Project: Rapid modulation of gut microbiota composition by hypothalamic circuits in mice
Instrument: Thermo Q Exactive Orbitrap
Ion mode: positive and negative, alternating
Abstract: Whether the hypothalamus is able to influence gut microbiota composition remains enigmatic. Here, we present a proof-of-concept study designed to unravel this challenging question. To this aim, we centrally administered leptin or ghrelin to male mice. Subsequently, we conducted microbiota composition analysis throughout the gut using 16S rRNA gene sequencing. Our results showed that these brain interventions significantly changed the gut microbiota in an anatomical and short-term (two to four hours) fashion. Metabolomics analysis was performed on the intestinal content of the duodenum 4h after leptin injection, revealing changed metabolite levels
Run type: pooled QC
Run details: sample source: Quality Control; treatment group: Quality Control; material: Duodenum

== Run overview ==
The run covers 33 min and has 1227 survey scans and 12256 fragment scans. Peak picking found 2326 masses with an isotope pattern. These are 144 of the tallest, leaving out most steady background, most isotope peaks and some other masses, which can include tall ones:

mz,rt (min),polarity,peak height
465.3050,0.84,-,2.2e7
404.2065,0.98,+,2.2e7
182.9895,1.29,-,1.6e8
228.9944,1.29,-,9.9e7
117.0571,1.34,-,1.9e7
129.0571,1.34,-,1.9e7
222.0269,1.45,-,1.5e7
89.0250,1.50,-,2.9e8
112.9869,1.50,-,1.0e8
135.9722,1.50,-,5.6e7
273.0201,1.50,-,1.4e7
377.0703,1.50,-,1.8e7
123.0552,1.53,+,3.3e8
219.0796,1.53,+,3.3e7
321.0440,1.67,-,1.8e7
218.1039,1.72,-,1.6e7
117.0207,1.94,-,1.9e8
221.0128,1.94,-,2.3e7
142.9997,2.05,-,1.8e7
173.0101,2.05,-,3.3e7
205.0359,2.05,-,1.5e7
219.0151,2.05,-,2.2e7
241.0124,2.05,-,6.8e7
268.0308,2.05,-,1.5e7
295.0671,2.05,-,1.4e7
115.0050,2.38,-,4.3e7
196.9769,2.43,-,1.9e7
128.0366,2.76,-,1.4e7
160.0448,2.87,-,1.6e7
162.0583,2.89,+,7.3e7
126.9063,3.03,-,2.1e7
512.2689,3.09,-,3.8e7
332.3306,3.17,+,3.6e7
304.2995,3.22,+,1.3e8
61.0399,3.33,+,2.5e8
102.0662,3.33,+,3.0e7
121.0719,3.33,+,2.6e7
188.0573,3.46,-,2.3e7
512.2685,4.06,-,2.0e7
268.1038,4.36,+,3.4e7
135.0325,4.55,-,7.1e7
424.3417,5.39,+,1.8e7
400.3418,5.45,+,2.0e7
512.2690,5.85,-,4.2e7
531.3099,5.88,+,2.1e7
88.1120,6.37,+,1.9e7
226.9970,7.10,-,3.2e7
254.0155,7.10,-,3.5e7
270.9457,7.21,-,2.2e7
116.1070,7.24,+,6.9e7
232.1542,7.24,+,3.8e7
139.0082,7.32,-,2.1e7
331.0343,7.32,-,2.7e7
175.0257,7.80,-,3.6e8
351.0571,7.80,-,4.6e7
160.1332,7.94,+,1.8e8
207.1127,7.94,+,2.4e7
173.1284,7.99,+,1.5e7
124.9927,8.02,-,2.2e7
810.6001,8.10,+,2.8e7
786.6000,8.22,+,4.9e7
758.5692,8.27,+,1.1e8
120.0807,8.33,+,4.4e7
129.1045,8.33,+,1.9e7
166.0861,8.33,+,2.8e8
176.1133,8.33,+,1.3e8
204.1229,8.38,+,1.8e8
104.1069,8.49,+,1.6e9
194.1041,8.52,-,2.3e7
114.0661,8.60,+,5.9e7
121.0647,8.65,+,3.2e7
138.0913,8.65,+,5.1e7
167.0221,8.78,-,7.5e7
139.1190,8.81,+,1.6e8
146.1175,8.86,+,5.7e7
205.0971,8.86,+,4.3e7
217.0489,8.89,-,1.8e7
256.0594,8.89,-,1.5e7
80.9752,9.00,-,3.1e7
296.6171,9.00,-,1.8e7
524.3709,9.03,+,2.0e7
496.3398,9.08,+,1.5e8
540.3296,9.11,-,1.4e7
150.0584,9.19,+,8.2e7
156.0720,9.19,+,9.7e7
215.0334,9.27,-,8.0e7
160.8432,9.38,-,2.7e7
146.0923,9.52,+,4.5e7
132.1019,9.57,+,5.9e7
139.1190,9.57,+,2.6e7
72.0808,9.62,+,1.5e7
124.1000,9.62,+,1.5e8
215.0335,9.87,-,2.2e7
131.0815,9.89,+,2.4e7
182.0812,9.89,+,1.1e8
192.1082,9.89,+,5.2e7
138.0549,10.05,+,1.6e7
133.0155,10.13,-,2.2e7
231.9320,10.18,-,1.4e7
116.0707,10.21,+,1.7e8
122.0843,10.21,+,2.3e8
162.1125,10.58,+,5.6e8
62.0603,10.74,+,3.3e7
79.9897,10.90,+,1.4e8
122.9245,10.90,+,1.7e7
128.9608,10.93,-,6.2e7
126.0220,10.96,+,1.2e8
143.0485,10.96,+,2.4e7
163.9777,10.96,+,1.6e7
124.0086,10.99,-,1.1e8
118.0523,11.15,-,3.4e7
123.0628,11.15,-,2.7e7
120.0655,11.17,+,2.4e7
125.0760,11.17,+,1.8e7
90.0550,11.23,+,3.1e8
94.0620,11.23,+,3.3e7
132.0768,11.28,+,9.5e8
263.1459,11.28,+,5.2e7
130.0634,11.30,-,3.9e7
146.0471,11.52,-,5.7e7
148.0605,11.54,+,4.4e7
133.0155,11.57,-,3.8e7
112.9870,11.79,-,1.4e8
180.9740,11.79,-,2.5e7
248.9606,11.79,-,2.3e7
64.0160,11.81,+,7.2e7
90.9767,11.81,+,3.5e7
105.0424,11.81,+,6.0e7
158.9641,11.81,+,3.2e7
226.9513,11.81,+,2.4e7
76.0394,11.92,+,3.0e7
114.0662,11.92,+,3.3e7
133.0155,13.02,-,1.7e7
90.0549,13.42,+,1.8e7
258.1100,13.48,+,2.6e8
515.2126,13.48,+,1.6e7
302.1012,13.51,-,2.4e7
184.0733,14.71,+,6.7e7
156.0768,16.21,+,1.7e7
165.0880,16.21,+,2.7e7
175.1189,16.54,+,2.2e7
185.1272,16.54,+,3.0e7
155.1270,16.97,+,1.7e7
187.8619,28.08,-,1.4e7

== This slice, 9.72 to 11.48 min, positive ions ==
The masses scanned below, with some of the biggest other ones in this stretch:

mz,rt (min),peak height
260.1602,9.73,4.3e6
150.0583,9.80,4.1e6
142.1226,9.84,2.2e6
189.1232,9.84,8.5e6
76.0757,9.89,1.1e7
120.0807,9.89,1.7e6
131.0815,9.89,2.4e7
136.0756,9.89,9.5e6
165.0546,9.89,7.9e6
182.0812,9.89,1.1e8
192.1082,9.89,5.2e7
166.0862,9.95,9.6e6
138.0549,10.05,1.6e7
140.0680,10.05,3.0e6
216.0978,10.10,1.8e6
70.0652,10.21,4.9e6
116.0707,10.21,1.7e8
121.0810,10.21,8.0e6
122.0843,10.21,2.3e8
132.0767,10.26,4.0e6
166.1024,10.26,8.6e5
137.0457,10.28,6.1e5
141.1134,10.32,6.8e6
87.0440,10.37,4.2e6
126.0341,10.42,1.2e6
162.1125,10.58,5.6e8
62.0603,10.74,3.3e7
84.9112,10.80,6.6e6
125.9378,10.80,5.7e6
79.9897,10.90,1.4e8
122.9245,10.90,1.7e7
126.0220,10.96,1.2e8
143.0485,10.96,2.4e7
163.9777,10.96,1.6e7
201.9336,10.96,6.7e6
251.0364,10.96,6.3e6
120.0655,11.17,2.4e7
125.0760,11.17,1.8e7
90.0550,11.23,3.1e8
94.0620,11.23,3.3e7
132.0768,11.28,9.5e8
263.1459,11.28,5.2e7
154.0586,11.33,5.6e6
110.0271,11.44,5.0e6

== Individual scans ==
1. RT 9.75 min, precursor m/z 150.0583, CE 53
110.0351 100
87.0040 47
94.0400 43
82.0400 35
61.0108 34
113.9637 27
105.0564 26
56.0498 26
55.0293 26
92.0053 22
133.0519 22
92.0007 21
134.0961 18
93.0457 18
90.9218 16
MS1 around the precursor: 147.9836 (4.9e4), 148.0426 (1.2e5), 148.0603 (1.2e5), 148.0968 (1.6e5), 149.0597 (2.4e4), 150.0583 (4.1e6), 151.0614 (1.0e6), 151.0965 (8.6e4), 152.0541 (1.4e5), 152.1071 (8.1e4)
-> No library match. Formula: undetermined.

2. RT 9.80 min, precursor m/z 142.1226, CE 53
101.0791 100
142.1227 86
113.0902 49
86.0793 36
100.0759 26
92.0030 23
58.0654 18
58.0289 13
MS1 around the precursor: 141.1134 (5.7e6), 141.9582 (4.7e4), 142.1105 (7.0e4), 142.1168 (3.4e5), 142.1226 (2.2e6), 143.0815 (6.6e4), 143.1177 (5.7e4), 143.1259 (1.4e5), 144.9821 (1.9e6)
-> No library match. Formula: undetermined. Neutral losses: C3H6 to 100.0759.

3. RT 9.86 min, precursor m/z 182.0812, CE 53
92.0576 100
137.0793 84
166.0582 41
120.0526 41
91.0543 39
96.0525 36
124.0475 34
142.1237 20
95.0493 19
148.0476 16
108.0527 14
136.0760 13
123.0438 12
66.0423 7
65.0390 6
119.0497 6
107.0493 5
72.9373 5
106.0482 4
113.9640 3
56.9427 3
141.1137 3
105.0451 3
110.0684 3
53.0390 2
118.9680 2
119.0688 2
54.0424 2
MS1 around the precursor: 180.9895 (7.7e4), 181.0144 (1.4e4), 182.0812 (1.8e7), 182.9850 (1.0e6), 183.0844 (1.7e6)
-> Ion formula C9H12NO3+; adduct and structure open. Possibly formed in the source. Much of the strong signal is not assigned to this ion.

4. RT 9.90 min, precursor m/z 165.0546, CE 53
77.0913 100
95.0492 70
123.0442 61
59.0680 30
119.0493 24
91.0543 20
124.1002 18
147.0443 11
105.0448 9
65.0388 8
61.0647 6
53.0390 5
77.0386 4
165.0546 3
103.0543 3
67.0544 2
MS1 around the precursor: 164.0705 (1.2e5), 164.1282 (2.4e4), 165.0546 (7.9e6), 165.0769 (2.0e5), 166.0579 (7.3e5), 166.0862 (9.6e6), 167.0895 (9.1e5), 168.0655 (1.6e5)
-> Ion formula C9H9O3+; adduct and structure open. (p = 1.00).
Peak formulas, by exact mass:
  m/z 53.0390 C4H5+ loss of C5H4O3
  m/z 65.0388 C5H5+ loss of C4H4O3
  m/z 91.0543 C7H7+ loss of C2H2O3
  m/z 95.0492 C6H7O+ loss of C3H2O2
  m/z 119.0493 C8H7O+ loss of CH2O2
  m/z 123.0442 C7H7O2+ loss of C2H2O
  m/z 147.0443 C9H7O2+ loss of H2O
  m/z 165.0546 C9H9O3+ precursor

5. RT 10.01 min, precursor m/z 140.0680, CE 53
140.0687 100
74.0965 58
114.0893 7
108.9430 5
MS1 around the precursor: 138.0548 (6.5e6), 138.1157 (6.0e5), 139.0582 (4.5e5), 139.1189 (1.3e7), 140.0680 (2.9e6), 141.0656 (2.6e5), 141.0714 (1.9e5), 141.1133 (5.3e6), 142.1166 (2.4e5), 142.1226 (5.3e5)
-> Ion formula C5H11NNaO2+; adduct and structure open. This ion alone may not settle the call.

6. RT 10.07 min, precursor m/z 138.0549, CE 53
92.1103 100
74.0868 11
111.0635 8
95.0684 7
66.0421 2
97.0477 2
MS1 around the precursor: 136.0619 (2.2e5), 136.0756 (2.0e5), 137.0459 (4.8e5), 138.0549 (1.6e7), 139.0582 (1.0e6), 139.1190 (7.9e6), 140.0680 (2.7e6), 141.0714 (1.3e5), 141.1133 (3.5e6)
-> Ion formula probably C7H8NO2+. Much of the strong signal is not assigned to this ion.

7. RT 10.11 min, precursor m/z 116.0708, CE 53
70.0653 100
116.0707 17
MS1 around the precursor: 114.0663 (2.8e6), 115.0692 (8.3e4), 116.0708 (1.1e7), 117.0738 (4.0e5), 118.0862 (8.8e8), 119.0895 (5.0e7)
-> Ion formula C5H10NO2+; adduct and structure open. This scan alone may not settle the call. (p = 0.98).
Peak formulas, by exact mass:
  m/z 70.0653 C4H8N+ loss of CH2O2
  m/z 116.0707 C5H10NO2+ precursor
Ranked candidates for C5H9NO2 [M+H]+:
  Proline, O=C(O)C1CCCN1: 31%
  none of these: 69%

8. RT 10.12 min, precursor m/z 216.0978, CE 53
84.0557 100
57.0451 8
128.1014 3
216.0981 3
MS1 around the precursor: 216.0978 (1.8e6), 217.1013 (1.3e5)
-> C8H14N3O4+; most likely C8H13N3O4 as [M+H]+. No structure assigned. (p = 0.97).
Peak formulas, by exact mass:
  m/z 57.0451 C2H5N2+ loss of C6H9NO4
  m/z 84.0557 C3H6N3+ loss of C5H8O4
  m/z 216.0981 C8H14N3O4+ precursor
Ranked candidates for C8H13N3O4 [M+H]+:
  5-aminoimidazole ribonucleoside, Nc1cncn1C1OC(CO)C(O)C1O: 10%
  2-(hydroxymethyl)-5-(1H-1,2,4-triazin-2-yl)oxolane-3,4-diol, OCC1OC(N2C=NC=CN2)C(O)C1O: 9%
  Nc1cn(C2OC(CO)C(O)C2O)cn1 (in silico): 4%
  none of these: 77%

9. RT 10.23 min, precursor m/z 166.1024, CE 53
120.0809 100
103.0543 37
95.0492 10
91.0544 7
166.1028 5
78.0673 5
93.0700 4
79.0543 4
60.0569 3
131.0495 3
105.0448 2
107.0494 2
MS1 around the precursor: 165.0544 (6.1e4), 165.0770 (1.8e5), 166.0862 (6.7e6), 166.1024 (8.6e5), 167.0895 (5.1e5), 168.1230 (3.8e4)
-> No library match. Formula: undetermined. The spectrum may be mixed.

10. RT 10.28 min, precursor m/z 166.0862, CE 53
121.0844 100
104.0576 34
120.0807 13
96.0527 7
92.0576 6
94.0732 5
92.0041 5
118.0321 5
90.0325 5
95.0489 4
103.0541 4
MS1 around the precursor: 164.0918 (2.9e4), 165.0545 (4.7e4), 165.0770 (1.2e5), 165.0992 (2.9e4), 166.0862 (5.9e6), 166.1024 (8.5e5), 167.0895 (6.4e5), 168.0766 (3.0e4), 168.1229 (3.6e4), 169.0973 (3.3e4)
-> Ion formula C9H12NO2+; adduct and structure open. Much of the strong signal is not assigned to this ion.

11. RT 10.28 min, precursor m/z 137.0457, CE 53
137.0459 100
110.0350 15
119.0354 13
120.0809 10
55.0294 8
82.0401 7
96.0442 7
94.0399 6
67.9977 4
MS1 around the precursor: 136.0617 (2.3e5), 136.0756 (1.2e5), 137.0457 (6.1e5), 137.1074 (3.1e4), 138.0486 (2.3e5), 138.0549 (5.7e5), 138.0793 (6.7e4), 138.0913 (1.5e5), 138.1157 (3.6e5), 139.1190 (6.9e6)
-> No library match. Formula: undetermined. Neutral losses: H2O to 119.0354, HCN to 110.0350, HNCO to 94.0399.

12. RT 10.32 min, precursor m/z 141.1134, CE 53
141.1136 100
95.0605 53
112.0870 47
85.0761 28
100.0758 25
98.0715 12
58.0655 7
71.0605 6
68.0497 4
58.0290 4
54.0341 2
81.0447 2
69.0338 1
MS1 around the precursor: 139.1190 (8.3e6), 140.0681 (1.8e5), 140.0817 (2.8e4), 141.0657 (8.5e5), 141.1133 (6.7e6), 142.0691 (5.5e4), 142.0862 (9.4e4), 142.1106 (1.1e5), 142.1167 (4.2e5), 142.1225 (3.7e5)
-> Ion formula C6H13N4+; adduct and structure open. (p = 1.00).
Peak formulas, by exact mass:
  m/z 54.0341 C3H4N+ loss of C3H9N3
  m/z 58.0655 C3H8N+ loss of C3H5N3
  m/z 68.0497 C4H6N+ loss of C2H7N3
  m/z 71.0605 C3H7N2+ loss of C3H6N2
  m/z 85.0761 C4H9N2+ loss of C2H4N2
  m/z 95.0605 C5H7N2+ loss of CH6N2
  m/z 98.0715 C4H8N3+ loss of C2H5N
  m/z 112.0870 C5H10N3+ loss of CH3N
  m/z 141.1136 C6H13N4+ precursor

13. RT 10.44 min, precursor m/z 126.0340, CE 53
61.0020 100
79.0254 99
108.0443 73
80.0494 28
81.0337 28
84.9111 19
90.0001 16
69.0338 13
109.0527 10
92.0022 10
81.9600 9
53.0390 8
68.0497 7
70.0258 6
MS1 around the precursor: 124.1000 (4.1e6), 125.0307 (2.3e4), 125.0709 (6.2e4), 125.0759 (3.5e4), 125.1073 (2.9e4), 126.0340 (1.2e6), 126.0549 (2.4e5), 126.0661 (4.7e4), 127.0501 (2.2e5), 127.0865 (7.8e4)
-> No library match. Formula: undetermined.

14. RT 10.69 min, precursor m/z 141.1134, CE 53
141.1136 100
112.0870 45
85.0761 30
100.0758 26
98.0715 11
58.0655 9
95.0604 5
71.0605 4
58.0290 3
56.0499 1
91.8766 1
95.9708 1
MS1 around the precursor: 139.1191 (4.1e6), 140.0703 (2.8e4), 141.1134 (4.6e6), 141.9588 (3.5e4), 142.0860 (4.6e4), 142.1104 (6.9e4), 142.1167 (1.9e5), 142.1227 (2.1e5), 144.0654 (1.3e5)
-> [M+H]+ of C6H12N4, probably Methenamine, C1N2CN3CN1CN(C2)C3. (p = 0.87). Likely class: Diazinanes.
Peak formulas, by exact mass:
  m/z 58.0655 C3H8N+ loss of C3H5N3
  m/z 71.0605 C3H7N2+ loss of C3H6N2
  m/z 85.0761 C4H9N2+ loss of C2H4N2
  m/z 95.0604 C5H7N2+ loss of CH6N2
  m/z 98.0715 C4H8N3+ loss of C2H5N
  m/z 112.0870 C5H10N3+ loss of CH3N
  m/z 141.1136 C6H13N4+ precursor
Ranked candidates for C6H12N4 [M+H]+:
  Methenamine, C1N2CN3CN1CN(C2)C3: 87%
  none of these: 13%

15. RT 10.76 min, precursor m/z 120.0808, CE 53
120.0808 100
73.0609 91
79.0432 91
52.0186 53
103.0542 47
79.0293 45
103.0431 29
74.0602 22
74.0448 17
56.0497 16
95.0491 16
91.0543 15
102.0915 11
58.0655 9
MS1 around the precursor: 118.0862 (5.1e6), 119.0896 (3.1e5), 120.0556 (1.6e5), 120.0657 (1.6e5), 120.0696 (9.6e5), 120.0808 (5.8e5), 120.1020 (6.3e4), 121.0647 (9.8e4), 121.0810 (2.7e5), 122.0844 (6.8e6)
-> This mass peaks at the same time as that of scan 10, whose fragments include this mass, so it may be a piece broken off in the ion source. From this scan alone: Ion formula C8H10N+; adduct and structure open. This scan alone may not settle the call. The spectrum may be mixed.

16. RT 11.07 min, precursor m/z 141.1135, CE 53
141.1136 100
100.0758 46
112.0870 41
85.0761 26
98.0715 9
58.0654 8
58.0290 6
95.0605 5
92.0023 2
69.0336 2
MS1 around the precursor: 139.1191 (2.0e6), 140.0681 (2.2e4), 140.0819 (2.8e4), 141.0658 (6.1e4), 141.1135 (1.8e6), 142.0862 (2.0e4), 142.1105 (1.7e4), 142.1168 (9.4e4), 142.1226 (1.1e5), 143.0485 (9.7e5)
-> Ion formula C6H13N4+; adduct and structure open. (p = 0.99).
Peak formulas, by exact mass:
  m/z 58.0654 C3H8N+ loss of C3H5N3
  m/z 85.0761 C4H9N2+ loss of C2H4N2
  m/z 95.0605 C5H7N2+ loss of CH6N2
  m/z 98.0715 C4H8N3+ loss of C2H5N
  m/z 112.0870 C5H10N3+ loss of CH3N
  m/z 141.1136 C6H13N4+ precursor

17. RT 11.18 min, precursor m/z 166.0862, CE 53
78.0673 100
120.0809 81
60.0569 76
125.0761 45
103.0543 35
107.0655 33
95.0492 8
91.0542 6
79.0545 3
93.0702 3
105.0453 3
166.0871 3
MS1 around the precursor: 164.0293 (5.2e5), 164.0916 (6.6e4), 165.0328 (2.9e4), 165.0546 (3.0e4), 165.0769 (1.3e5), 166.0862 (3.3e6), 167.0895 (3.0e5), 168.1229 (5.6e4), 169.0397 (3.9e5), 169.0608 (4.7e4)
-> Ion formula C9H12NO2+; adduct and structure open. (p = 1.00).
Peak formulas, by exact mass:
  m/z 91.0542 C7H7+ loss of C2H5NO2
  m/z 95.0492 C6H7O+ loss of C3H5NO
  m/z 103.0543 C8H7+ loss of CH5NO2
  m/z 120.0809 C8H10N+ loss of CH2O2
  m/z 166.0871 C9H12NO2+ precursor

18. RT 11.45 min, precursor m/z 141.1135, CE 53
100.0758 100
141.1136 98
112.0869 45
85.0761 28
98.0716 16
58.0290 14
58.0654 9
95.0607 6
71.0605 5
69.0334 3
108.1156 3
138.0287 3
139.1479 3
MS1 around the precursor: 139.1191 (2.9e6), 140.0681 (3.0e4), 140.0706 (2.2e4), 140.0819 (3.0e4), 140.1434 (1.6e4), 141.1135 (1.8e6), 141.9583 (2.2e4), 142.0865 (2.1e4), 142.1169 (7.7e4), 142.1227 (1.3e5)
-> Ion formula C6H13N4+; adduct and structure open.

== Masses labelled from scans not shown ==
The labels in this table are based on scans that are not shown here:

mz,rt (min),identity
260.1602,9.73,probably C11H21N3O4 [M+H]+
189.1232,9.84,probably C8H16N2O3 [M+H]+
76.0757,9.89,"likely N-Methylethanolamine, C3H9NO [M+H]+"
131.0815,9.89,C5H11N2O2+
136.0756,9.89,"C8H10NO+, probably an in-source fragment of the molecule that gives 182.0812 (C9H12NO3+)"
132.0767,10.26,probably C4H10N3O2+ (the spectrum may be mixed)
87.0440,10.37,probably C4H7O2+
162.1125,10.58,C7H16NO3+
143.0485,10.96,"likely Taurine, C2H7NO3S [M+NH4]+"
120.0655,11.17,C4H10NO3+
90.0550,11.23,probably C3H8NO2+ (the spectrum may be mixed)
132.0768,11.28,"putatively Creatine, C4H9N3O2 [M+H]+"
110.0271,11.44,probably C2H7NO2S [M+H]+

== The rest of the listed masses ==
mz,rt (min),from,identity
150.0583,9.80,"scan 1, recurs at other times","not assigned (perhaps background, or a peak's tail)"
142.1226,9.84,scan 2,not assigned
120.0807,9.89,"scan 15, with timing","C8H10N+, probably an in-source fragment of the molecule that gives 166.0862 (C9H12NO2+)"
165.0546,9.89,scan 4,C9H9O3+
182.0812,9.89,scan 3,probably C9H12NO3+ (the spectrum may be mixed)
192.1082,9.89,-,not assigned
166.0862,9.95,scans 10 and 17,probably C9H12NO2+ (the spectrum may be mixed)
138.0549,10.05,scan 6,tentatively C7H8NO2+ (the spectrum may be mixed)
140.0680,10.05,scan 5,probably C5H11NNaO2+
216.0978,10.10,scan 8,probably C8H13N3O4 [M+H]+
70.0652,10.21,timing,probably an in-source fragment of the molecule that gives 116.0707 (C5H10NO2+)
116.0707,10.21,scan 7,probably C5H10NO2+
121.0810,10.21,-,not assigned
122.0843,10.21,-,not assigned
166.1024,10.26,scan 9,not assigned
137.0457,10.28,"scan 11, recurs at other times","not assigned (perhaps background, or a peak's tail)"
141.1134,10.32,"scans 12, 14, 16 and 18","likely Methenamine, C6H12N4 [M+H]+, usually a lab contaminant"
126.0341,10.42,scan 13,not assigned
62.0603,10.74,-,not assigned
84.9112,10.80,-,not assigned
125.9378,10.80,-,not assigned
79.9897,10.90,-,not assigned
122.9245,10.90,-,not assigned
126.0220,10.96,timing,probably [M+H]+ of the molecule that gives 143.0485 (likely Taurine)
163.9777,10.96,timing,probably [M+K]+ of the molecule that gives 143.0485 (likely Taurine)
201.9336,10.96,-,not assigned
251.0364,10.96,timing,probably [2M+H]+ of the molecule that gives 143.0485 (likely Taurine)
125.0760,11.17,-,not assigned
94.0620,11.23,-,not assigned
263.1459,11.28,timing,probably [2M+H]+ of the molecule that gives 132.0768 (putatively Creatine)
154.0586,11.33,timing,probably [M+Na]+ of the molecule that gives 132.0768 (putatively Creatine)

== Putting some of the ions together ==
- At 10.96 min, 4 masses probably come from one molecule, likely Taurine (C2H7NO3S): 143.0485 [M+NH4]+, 126.0220 [M+H]+, 163.9777 [M+K]+ and 251.0364 [2M+H]+.
- At 11.28 min, 3 masses probably come from one molecule, putatively Creatine (C4H9N3O2): 132.0768 [M+H]+, 154.0586 [M+Na]+ and 263.1459 [2M+H]+.